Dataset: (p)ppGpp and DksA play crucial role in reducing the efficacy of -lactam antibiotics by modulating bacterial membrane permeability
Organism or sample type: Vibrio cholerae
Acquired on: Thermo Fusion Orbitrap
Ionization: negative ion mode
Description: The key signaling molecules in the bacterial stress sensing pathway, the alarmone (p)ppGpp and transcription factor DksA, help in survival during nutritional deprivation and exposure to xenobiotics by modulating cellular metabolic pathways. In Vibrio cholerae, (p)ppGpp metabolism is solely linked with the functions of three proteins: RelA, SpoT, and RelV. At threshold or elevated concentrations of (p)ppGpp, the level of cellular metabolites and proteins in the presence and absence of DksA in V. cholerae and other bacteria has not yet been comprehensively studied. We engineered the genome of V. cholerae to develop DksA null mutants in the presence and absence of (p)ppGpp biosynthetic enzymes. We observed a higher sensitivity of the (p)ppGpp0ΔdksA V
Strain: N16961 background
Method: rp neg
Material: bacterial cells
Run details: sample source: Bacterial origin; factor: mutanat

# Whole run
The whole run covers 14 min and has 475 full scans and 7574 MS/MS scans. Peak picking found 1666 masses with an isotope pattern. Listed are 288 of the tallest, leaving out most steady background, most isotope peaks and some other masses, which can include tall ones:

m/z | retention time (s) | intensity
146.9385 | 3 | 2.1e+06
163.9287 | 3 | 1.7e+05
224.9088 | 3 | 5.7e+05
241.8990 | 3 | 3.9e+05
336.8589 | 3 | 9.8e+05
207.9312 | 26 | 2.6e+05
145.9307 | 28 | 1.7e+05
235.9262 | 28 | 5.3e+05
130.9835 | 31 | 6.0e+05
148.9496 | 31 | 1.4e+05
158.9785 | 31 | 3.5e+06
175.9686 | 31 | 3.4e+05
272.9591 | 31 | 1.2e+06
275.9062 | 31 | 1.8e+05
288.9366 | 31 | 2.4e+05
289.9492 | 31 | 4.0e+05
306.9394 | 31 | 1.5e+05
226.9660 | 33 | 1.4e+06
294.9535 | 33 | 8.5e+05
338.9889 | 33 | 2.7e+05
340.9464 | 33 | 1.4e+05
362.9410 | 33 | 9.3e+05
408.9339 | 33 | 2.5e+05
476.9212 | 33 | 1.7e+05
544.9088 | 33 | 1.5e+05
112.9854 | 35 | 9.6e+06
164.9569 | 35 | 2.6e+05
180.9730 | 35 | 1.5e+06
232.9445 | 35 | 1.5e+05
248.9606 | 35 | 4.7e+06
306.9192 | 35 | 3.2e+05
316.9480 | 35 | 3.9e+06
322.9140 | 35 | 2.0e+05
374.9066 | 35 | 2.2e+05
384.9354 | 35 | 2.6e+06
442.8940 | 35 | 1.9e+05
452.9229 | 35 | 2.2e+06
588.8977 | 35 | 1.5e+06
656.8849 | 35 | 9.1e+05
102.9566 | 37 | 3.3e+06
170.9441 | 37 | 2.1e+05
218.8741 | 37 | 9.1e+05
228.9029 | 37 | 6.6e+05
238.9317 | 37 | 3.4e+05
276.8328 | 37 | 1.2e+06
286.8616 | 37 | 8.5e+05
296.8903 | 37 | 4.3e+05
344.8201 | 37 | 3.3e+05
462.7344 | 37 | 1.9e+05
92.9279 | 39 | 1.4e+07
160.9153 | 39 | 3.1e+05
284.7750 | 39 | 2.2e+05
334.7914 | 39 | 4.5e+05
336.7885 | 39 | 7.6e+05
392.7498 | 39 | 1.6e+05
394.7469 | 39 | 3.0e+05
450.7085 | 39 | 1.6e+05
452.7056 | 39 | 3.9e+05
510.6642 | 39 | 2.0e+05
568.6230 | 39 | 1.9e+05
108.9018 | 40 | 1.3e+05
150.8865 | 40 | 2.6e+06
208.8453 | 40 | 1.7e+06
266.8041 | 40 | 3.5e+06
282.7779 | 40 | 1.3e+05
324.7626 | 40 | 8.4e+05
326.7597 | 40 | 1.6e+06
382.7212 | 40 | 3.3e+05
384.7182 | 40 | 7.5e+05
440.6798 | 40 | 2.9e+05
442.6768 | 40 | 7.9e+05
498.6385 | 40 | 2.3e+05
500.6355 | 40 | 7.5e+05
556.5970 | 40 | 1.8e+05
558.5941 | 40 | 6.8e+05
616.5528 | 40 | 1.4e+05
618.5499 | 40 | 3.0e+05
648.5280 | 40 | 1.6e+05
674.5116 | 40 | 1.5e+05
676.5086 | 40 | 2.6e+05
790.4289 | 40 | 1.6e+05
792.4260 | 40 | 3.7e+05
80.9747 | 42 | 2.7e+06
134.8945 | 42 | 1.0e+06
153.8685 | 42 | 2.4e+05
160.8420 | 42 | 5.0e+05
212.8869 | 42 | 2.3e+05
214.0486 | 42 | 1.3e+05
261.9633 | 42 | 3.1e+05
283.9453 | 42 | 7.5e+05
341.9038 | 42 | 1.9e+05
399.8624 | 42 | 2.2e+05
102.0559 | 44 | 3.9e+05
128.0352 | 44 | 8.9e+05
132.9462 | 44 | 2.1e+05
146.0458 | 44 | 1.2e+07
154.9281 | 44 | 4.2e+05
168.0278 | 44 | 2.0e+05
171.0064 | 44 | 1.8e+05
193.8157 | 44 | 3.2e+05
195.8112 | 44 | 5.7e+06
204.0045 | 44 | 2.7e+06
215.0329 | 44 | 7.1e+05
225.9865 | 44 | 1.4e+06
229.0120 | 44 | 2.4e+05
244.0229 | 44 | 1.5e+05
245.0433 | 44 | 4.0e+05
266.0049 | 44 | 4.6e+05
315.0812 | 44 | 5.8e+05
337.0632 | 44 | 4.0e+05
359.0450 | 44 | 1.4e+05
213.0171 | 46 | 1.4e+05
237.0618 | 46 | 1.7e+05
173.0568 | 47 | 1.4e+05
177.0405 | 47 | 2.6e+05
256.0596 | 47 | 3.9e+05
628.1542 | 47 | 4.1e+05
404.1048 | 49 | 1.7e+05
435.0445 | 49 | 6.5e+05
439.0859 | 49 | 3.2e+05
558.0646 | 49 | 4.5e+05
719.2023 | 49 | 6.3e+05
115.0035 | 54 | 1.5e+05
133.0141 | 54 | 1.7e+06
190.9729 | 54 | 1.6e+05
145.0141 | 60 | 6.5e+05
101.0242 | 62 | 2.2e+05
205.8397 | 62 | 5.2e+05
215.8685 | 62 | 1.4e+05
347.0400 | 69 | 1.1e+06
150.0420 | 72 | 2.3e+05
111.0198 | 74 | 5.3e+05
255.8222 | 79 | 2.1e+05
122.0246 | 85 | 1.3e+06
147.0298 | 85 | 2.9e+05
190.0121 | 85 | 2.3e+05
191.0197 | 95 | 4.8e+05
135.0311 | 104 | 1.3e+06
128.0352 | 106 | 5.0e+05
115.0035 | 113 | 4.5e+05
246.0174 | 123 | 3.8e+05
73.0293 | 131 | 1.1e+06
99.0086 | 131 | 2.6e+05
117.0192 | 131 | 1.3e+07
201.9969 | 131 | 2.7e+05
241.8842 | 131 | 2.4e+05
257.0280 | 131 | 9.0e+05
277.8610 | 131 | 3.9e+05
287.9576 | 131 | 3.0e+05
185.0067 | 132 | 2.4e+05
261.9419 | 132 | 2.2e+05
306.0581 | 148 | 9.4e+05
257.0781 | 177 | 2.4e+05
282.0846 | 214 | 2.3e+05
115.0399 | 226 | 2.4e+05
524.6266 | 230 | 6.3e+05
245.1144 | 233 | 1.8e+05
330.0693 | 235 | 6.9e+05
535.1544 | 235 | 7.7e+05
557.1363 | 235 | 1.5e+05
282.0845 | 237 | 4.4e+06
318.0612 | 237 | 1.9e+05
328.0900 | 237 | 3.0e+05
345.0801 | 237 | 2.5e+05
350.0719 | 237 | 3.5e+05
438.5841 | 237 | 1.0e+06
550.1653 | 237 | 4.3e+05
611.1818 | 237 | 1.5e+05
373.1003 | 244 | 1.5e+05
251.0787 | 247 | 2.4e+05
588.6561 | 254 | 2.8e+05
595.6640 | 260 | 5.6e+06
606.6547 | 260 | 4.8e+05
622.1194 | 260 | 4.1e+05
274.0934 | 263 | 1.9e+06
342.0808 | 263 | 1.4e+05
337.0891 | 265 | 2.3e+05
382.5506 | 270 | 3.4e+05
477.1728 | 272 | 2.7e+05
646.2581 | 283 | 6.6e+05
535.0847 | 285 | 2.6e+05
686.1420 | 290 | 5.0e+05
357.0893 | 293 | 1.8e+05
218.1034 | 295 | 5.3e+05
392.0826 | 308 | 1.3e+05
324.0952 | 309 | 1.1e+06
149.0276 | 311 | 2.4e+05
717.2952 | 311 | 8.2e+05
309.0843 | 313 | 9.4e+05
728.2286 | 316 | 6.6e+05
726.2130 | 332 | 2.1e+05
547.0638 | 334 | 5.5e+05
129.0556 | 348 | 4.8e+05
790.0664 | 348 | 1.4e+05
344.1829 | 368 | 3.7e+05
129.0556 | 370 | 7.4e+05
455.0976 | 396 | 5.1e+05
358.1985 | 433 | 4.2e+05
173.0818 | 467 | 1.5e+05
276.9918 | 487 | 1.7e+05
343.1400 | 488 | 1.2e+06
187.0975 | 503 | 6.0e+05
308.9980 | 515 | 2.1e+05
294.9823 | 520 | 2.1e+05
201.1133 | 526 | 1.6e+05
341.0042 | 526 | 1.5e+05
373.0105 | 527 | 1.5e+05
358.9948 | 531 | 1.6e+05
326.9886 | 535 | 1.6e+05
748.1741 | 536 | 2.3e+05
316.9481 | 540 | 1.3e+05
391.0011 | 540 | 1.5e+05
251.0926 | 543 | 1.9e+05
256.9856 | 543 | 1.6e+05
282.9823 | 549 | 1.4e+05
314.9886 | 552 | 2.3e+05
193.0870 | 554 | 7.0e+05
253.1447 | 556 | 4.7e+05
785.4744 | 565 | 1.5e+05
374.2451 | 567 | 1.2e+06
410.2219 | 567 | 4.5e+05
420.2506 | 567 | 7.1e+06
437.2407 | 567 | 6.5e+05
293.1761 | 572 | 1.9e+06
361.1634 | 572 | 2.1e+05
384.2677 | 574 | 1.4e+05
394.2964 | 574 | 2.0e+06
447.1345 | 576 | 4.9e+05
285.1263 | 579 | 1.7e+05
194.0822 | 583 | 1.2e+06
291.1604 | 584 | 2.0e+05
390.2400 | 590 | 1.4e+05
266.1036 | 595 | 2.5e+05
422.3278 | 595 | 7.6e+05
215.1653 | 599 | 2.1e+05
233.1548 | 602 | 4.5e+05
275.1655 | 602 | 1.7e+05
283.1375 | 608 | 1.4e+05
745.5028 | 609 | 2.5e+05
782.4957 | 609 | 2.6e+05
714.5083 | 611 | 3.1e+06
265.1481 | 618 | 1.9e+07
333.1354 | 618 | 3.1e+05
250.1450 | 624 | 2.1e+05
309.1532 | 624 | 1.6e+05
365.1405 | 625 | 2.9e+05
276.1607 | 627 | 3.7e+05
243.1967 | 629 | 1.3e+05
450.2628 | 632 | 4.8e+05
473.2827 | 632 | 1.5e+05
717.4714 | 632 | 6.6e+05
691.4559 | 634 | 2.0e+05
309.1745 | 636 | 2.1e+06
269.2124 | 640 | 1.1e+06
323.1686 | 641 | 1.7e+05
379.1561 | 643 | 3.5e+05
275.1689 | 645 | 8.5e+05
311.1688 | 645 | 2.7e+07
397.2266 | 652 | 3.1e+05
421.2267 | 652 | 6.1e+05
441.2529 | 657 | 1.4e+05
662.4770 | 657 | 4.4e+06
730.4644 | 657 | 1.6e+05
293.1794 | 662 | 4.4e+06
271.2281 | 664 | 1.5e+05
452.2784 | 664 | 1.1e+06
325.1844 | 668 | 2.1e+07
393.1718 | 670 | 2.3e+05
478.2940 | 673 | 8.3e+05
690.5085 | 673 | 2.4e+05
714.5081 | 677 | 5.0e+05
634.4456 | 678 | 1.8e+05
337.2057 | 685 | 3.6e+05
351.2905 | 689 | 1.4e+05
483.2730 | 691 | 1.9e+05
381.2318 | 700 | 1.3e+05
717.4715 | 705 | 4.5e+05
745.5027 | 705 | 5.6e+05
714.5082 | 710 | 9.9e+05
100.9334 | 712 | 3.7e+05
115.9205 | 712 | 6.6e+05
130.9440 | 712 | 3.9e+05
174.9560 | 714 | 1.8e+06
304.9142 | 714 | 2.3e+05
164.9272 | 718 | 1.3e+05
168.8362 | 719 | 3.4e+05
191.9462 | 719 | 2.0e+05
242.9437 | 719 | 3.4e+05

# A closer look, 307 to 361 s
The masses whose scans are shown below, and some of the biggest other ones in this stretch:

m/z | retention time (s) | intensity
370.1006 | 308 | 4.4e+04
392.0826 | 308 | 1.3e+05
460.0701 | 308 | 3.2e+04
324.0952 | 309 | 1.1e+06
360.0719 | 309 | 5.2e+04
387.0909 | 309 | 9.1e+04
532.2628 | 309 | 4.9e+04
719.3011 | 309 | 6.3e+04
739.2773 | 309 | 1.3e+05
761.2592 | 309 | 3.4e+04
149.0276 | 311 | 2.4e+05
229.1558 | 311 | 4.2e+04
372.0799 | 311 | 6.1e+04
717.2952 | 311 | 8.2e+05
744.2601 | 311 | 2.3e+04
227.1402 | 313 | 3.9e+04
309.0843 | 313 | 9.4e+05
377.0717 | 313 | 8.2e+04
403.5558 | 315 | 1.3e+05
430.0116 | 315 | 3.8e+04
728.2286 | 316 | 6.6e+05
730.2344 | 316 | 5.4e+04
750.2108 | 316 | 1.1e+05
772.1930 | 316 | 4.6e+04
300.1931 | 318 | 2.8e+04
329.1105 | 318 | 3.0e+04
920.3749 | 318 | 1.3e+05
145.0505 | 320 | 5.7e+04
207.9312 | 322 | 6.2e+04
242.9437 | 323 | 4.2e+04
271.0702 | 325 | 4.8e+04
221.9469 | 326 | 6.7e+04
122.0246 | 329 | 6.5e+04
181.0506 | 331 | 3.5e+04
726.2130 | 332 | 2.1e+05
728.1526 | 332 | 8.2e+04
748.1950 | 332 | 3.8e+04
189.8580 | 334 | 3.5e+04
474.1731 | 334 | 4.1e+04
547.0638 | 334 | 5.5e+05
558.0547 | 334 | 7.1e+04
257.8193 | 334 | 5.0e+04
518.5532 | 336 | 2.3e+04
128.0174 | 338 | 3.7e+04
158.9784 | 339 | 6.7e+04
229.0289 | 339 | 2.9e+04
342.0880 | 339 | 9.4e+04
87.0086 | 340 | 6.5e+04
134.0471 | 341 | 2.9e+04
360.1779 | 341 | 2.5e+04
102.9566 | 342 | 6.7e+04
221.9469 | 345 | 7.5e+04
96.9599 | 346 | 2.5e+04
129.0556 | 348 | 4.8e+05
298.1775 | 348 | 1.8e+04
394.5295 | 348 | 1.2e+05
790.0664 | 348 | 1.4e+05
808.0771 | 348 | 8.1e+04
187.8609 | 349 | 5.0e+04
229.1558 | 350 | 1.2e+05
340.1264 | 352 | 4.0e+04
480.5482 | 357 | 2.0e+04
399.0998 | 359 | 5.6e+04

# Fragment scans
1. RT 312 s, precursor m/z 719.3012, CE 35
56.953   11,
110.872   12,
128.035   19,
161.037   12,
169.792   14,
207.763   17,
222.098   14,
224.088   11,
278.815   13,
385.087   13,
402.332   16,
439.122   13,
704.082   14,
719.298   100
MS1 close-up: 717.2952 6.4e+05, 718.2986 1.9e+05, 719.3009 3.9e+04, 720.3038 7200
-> Tentative composition C29H45N6O15-. The selected precursor is its M+2 isotope peak.

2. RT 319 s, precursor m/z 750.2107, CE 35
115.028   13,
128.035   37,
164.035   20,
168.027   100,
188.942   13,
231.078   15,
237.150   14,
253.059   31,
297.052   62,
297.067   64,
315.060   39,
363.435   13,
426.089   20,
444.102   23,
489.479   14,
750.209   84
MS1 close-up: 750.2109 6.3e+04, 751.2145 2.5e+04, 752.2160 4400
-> C30H33N9NaO13-; most likely C30H35N9O13 as [M+Na-2H]-. No structure assigned. Class: Carboxylic acids and derivatives. Another ion of the same compound would help confirm this.
Assigned peaks:
- m/z 115.028 C5H4N2Na-
- m/z 128.035 C5H6NO3-
- m/z 164.035 C8H6NO3-
- m/z 231.078 C12H11N2O3-
- m/z 237.150 C15H20NNa-•
- m/z 750.209 C30H33N9NaO13- precursor

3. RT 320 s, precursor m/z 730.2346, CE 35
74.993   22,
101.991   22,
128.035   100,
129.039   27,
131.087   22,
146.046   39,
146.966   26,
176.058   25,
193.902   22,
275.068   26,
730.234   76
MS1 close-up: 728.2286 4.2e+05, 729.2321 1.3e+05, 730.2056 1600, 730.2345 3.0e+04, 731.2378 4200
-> No formula scored well. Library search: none.

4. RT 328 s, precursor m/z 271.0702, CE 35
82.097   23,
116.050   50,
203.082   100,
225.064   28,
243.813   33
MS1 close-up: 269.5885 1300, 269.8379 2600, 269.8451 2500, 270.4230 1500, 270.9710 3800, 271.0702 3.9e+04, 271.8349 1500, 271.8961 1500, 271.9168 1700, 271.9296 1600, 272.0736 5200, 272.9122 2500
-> Tentative composition C12H12N2NaO4-. Another ion of the same compound would help confirm this.
Assigned peaks:
- m/z 116.050 C8H6N-
- m/z 203.082 C11H11N2O2- loss of CHNaO2
- m/z 225.064 C11H10N2NaO2- loss of CH2O2

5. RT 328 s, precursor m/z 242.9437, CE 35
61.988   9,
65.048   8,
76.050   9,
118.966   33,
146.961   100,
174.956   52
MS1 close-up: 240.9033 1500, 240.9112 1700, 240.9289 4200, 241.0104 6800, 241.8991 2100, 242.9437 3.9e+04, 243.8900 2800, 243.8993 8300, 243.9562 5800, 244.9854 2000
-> Likely inorganic or metal-containing ion. This scan alone may not settle the call.

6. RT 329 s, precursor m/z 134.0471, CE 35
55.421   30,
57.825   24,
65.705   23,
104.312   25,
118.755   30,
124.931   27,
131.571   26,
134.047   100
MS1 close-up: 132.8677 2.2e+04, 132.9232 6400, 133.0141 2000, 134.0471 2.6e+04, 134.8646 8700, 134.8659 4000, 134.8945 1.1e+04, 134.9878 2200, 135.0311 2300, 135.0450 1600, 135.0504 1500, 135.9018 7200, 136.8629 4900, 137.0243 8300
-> Tentative composition C5H4N5-. This scan alone may not settle the call. Much of the strong signal is not assigned to this ion.

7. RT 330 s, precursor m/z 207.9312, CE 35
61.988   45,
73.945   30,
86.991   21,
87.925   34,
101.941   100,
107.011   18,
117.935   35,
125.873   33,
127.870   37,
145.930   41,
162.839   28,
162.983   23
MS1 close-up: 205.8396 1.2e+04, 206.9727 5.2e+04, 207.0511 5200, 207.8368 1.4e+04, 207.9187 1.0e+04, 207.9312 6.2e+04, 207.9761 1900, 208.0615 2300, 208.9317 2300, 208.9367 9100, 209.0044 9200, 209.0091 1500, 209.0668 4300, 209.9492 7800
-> Likely inorganic or metal-containing ion.

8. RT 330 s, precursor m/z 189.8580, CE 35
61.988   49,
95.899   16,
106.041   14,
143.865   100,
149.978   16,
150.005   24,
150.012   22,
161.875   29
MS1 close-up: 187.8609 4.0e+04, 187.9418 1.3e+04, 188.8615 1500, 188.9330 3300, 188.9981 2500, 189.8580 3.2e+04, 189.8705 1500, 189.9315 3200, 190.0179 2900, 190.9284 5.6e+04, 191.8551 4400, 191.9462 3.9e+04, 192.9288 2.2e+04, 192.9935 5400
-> Likely inorganic or metal-containing ion.

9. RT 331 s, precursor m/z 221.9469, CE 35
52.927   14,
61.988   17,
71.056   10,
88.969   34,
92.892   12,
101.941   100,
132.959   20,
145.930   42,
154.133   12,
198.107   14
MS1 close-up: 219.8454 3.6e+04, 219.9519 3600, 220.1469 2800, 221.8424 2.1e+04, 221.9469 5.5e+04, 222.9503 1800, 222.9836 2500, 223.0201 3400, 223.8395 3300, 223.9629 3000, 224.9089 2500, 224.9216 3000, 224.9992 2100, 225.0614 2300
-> Likely metal adduct ion.

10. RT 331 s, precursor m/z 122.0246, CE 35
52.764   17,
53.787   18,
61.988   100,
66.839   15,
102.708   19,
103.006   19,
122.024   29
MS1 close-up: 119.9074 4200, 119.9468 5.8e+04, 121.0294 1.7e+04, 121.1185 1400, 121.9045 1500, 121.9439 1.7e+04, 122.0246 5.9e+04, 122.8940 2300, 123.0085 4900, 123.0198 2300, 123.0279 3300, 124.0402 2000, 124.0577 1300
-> Tentative composition C6H4NO2-. This scan alone may not settle the call. Much of the strong signal is not assigned to this ion.

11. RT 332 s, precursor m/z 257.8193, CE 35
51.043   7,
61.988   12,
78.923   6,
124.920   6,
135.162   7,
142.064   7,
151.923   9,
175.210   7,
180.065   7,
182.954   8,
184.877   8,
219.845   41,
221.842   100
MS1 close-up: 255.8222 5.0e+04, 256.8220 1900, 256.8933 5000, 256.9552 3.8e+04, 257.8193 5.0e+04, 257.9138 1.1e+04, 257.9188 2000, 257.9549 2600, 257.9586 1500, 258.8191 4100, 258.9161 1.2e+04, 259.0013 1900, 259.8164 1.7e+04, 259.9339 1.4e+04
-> Likely inorganic or metal-containing ion.

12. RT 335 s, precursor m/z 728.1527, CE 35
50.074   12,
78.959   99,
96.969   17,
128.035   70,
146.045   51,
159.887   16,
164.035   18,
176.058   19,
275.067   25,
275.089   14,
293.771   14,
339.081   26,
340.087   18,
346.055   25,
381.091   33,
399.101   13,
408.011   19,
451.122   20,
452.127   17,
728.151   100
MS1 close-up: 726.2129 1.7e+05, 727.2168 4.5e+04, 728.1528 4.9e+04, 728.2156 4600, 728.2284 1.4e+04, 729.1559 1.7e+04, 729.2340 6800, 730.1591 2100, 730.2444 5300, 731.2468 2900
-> No formula scored well. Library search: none.

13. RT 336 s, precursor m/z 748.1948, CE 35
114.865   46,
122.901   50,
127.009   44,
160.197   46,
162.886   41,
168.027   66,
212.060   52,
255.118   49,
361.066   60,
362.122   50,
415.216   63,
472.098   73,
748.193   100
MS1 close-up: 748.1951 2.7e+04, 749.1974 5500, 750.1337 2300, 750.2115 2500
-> C30H31N9NaO13-; most likely C30H33N9O13 as [M+Na-2H]-. No structure assigned. Another ion of the same compound would help confirm this.

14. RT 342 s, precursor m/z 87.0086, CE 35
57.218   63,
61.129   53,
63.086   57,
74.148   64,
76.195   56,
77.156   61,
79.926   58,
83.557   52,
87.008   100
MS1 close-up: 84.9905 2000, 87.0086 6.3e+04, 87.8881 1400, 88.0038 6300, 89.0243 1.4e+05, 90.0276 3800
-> The ion is C3H3O3-. Possibly formed in the source. Much of the strong signal is not assigned to this ion.

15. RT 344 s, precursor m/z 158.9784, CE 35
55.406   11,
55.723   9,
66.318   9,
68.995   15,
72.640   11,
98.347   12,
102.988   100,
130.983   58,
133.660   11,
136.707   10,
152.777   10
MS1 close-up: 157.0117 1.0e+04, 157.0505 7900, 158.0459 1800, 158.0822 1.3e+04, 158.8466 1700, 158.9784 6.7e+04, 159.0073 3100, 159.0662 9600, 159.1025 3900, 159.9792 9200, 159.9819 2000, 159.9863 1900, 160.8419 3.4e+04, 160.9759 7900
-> Probably not a sample metabolite as such: magnesium adduct ion, MgC3H3O6-. This scan alone may not settle the call.

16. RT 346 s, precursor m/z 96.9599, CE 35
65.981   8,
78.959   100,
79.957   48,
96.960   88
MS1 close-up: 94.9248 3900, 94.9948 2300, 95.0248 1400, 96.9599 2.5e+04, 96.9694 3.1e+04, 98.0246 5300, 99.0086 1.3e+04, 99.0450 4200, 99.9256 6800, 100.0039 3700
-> Likely inorganic or metal-containing ion. This scan alone may not settle the call. The spectrum may be mixed.

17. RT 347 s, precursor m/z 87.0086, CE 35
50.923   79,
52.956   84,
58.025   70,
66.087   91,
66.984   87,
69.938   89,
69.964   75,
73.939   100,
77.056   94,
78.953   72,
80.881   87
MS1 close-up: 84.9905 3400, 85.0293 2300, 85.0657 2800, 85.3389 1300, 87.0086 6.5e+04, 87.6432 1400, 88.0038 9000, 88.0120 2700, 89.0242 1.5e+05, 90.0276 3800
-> Likely inorganic or metal-containing ion.

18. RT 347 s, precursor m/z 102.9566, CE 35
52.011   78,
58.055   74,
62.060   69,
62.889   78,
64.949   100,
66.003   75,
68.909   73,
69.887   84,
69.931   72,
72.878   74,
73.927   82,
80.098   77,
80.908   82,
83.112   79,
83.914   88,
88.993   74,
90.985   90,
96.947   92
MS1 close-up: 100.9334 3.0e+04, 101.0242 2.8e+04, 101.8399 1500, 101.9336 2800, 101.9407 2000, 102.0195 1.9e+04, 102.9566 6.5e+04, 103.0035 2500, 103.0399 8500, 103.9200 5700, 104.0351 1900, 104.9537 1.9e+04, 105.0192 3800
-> Likely inorganic or metal-containing ion.

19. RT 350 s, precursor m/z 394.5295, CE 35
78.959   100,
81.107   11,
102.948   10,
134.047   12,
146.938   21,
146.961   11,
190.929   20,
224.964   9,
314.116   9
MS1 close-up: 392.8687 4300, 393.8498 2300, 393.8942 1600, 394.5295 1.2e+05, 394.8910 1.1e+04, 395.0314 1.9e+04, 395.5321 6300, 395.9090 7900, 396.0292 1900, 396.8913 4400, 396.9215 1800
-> Likely inorganic or metal-containing ion.

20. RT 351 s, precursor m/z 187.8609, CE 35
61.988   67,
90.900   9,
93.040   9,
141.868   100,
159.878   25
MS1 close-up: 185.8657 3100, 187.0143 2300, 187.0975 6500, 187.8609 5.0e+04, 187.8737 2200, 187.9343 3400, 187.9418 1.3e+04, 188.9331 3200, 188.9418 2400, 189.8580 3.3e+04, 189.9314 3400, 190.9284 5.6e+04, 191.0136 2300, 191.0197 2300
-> Likely inorganic or metal-containing ion.

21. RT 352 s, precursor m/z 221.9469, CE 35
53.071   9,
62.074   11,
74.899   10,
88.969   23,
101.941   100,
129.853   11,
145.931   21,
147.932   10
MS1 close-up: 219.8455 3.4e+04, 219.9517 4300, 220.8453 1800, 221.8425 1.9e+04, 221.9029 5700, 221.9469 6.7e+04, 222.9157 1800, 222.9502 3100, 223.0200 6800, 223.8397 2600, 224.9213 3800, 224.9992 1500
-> Likely metal adduct ion.

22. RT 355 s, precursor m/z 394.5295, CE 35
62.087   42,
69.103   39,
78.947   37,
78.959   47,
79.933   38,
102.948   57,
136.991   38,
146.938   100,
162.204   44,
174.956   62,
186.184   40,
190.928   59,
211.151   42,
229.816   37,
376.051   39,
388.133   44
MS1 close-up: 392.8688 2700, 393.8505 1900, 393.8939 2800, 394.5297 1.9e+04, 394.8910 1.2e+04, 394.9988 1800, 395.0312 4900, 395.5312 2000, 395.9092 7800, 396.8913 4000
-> Likely inorganic or metal-containing ion. This scan alone may not settle the call. The spectrum may be mixed.

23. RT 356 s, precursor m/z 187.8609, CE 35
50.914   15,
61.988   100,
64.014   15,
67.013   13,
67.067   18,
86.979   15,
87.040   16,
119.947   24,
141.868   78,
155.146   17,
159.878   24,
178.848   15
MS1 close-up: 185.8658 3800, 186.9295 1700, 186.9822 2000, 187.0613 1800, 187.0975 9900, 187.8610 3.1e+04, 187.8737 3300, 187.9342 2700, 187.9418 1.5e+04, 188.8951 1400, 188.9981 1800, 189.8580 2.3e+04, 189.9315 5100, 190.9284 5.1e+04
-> Likely inorganic or metal-containing ion.

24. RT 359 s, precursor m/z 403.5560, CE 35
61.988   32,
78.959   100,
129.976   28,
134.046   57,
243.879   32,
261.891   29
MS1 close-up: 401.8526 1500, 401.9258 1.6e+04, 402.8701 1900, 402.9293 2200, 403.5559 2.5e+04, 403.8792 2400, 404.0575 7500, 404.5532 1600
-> Likely inorganic or metal-containing ion.

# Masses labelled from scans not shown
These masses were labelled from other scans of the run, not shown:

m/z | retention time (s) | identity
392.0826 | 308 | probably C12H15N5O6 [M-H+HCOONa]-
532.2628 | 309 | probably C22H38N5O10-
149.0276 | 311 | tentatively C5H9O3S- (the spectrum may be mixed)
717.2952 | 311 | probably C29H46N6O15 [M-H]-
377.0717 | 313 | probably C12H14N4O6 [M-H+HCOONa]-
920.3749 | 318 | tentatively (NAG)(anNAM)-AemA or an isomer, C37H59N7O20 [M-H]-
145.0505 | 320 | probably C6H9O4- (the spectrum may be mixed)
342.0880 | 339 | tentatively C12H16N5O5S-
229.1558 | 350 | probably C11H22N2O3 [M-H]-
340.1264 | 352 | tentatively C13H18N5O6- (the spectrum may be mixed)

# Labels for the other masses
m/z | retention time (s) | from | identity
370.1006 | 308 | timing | probably [M+HCOO]- of the molecule that gives 392.0826 (C12H15N5O6)
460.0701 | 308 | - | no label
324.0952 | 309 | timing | probably [M-H]- of the molecule that gives 392.0826 (C12H15N5O6)
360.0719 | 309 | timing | probably [M+Cl]- of the molecule that gives 392.0826 (C12H15N5O6)
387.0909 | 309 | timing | probably [M+NO3]- of the molecule that gives 392.0826 (C12H15N5O6)
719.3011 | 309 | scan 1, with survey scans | probably an isotope peak of 717.2952
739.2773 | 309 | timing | probably [M+Na-2H]- of the molecule that gives 717.2952 (C29H46N6O15)
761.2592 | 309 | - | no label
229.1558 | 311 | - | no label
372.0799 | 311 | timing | probably [M+NO3]- of the molecule that gives 377.0717 (C12H14N4O6)
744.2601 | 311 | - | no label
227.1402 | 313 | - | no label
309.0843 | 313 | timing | probably [M-H]- of the molecule that gives 377.0717 (C12H14N4O6)
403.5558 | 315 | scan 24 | probably an inorganic or metal-containing ion
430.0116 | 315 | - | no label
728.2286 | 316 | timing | probably [M-H]- of the molecule that gives 750.2108 (C30H35N9O13)
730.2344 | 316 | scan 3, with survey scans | probably an isotope peak of 728.2286
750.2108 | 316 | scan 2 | probably C30H35N9O13 [M+Na-2H]-
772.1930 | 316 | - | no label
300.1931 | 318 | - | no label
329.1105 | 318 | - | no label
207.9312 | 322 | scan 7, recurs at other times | probably an inorganic or metal-containing ion (perhaps background, or a peak's tail)
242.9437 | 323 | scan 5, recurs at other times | probably an inorganic or metal-containing ion (perhaps background, or a peak's tail)
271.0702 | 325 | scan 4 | tentatively C12H12N2NaO4-
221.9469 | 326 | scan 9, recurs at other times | probably a metal adduct ion (perhaps background, or a peak's tail)
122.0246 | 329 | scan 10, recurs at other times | tentatively C6H4NO2- (the spectrum may be mixed) (perhaps background, or a peak's tail)
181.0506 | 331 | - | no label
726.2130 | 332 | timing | probably [M-H]- of the molecule that gives 748.1950 (C30H33N9O13)
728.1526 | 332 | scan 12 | no label
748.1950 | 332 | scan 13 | probably C30H33N9O13 [M+Na-2H]-
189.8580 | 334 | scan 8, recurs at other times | probably an inorganic or metal-containing ion (perhaps background, or a peak's tail)
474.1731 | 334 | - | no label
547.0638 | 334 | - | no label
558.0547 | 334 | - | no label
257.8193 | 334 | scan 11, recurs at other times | probably an inorganic or metal-containing ion (perhaps background, or a peak's tail)
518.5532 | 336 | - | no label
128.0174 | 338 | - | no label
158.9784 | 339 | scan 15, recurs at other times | probably a magnesium adduct ion (perhaps background, or a peak's tail)
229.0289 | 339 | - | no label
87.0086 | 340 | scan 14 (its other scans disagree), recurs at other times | probably C3H3O3- (the spectrum may be mixed) (perhaps background, or a peak's tail)
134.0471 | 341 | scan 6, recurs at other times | tentatively C5H4N5- (the spectrum may be mixed) (perhaps background, or a peak's tail)
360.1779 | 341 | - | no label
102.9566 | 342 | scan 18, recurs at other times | probably an inorganic or metal-containing ion (perhaps background, or a peak's tail)
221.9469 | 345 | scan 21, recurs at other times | probably a metal adduct ion (perhaps background, or a peak's tail)
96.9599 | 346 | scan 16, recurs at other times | probably an inorganic or metal-containing ion (perhaps background, or a peak's tail)
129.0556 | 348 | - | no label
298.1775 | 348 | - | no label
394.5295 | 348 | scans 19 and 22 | probably an inorganic or metal-containing ion
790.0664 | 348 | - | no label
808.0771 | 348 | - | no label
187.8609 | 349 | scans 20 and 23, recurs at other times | probably an inorganic or metal-containing ion (perhaps background, or a peak's tail)
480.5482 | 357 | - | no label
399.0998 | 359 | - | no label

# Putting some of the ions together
- At 308 s, 5 masses probably come from one molecule, C12H15N5O6: 392.0826 [M-H+HCOONa]-, 324.0952 [M-H]-, 370.1006 [M+HCOO]-, 360.0719 [M+Cl]- and 387.0909 [M+NO3]-.
- At 311 s, 2 masses probably come from one molecule, C29H46N6O15: 717.2952 [M-H]- and 739.2773 [M+Na-2H]-.
- At 313 s, 3 masses probably come from one molecule, C12H14N4O6: 377.0717 [M-H+HCOONa]-, 309.0843 [M-H]- and 372.0799 [M+NO3]-.
- At 316 s, 2 masses probably come from one molecule, C30H35N9O13: 750.2108 [M+Na-2H]- and 728.2286 [M-H]-.
- At 332 s, 2 masses probably come from one molecule, C30H33N9O13: 748.1950 [M+Na-2H]- and 726.2130 [M-H]-.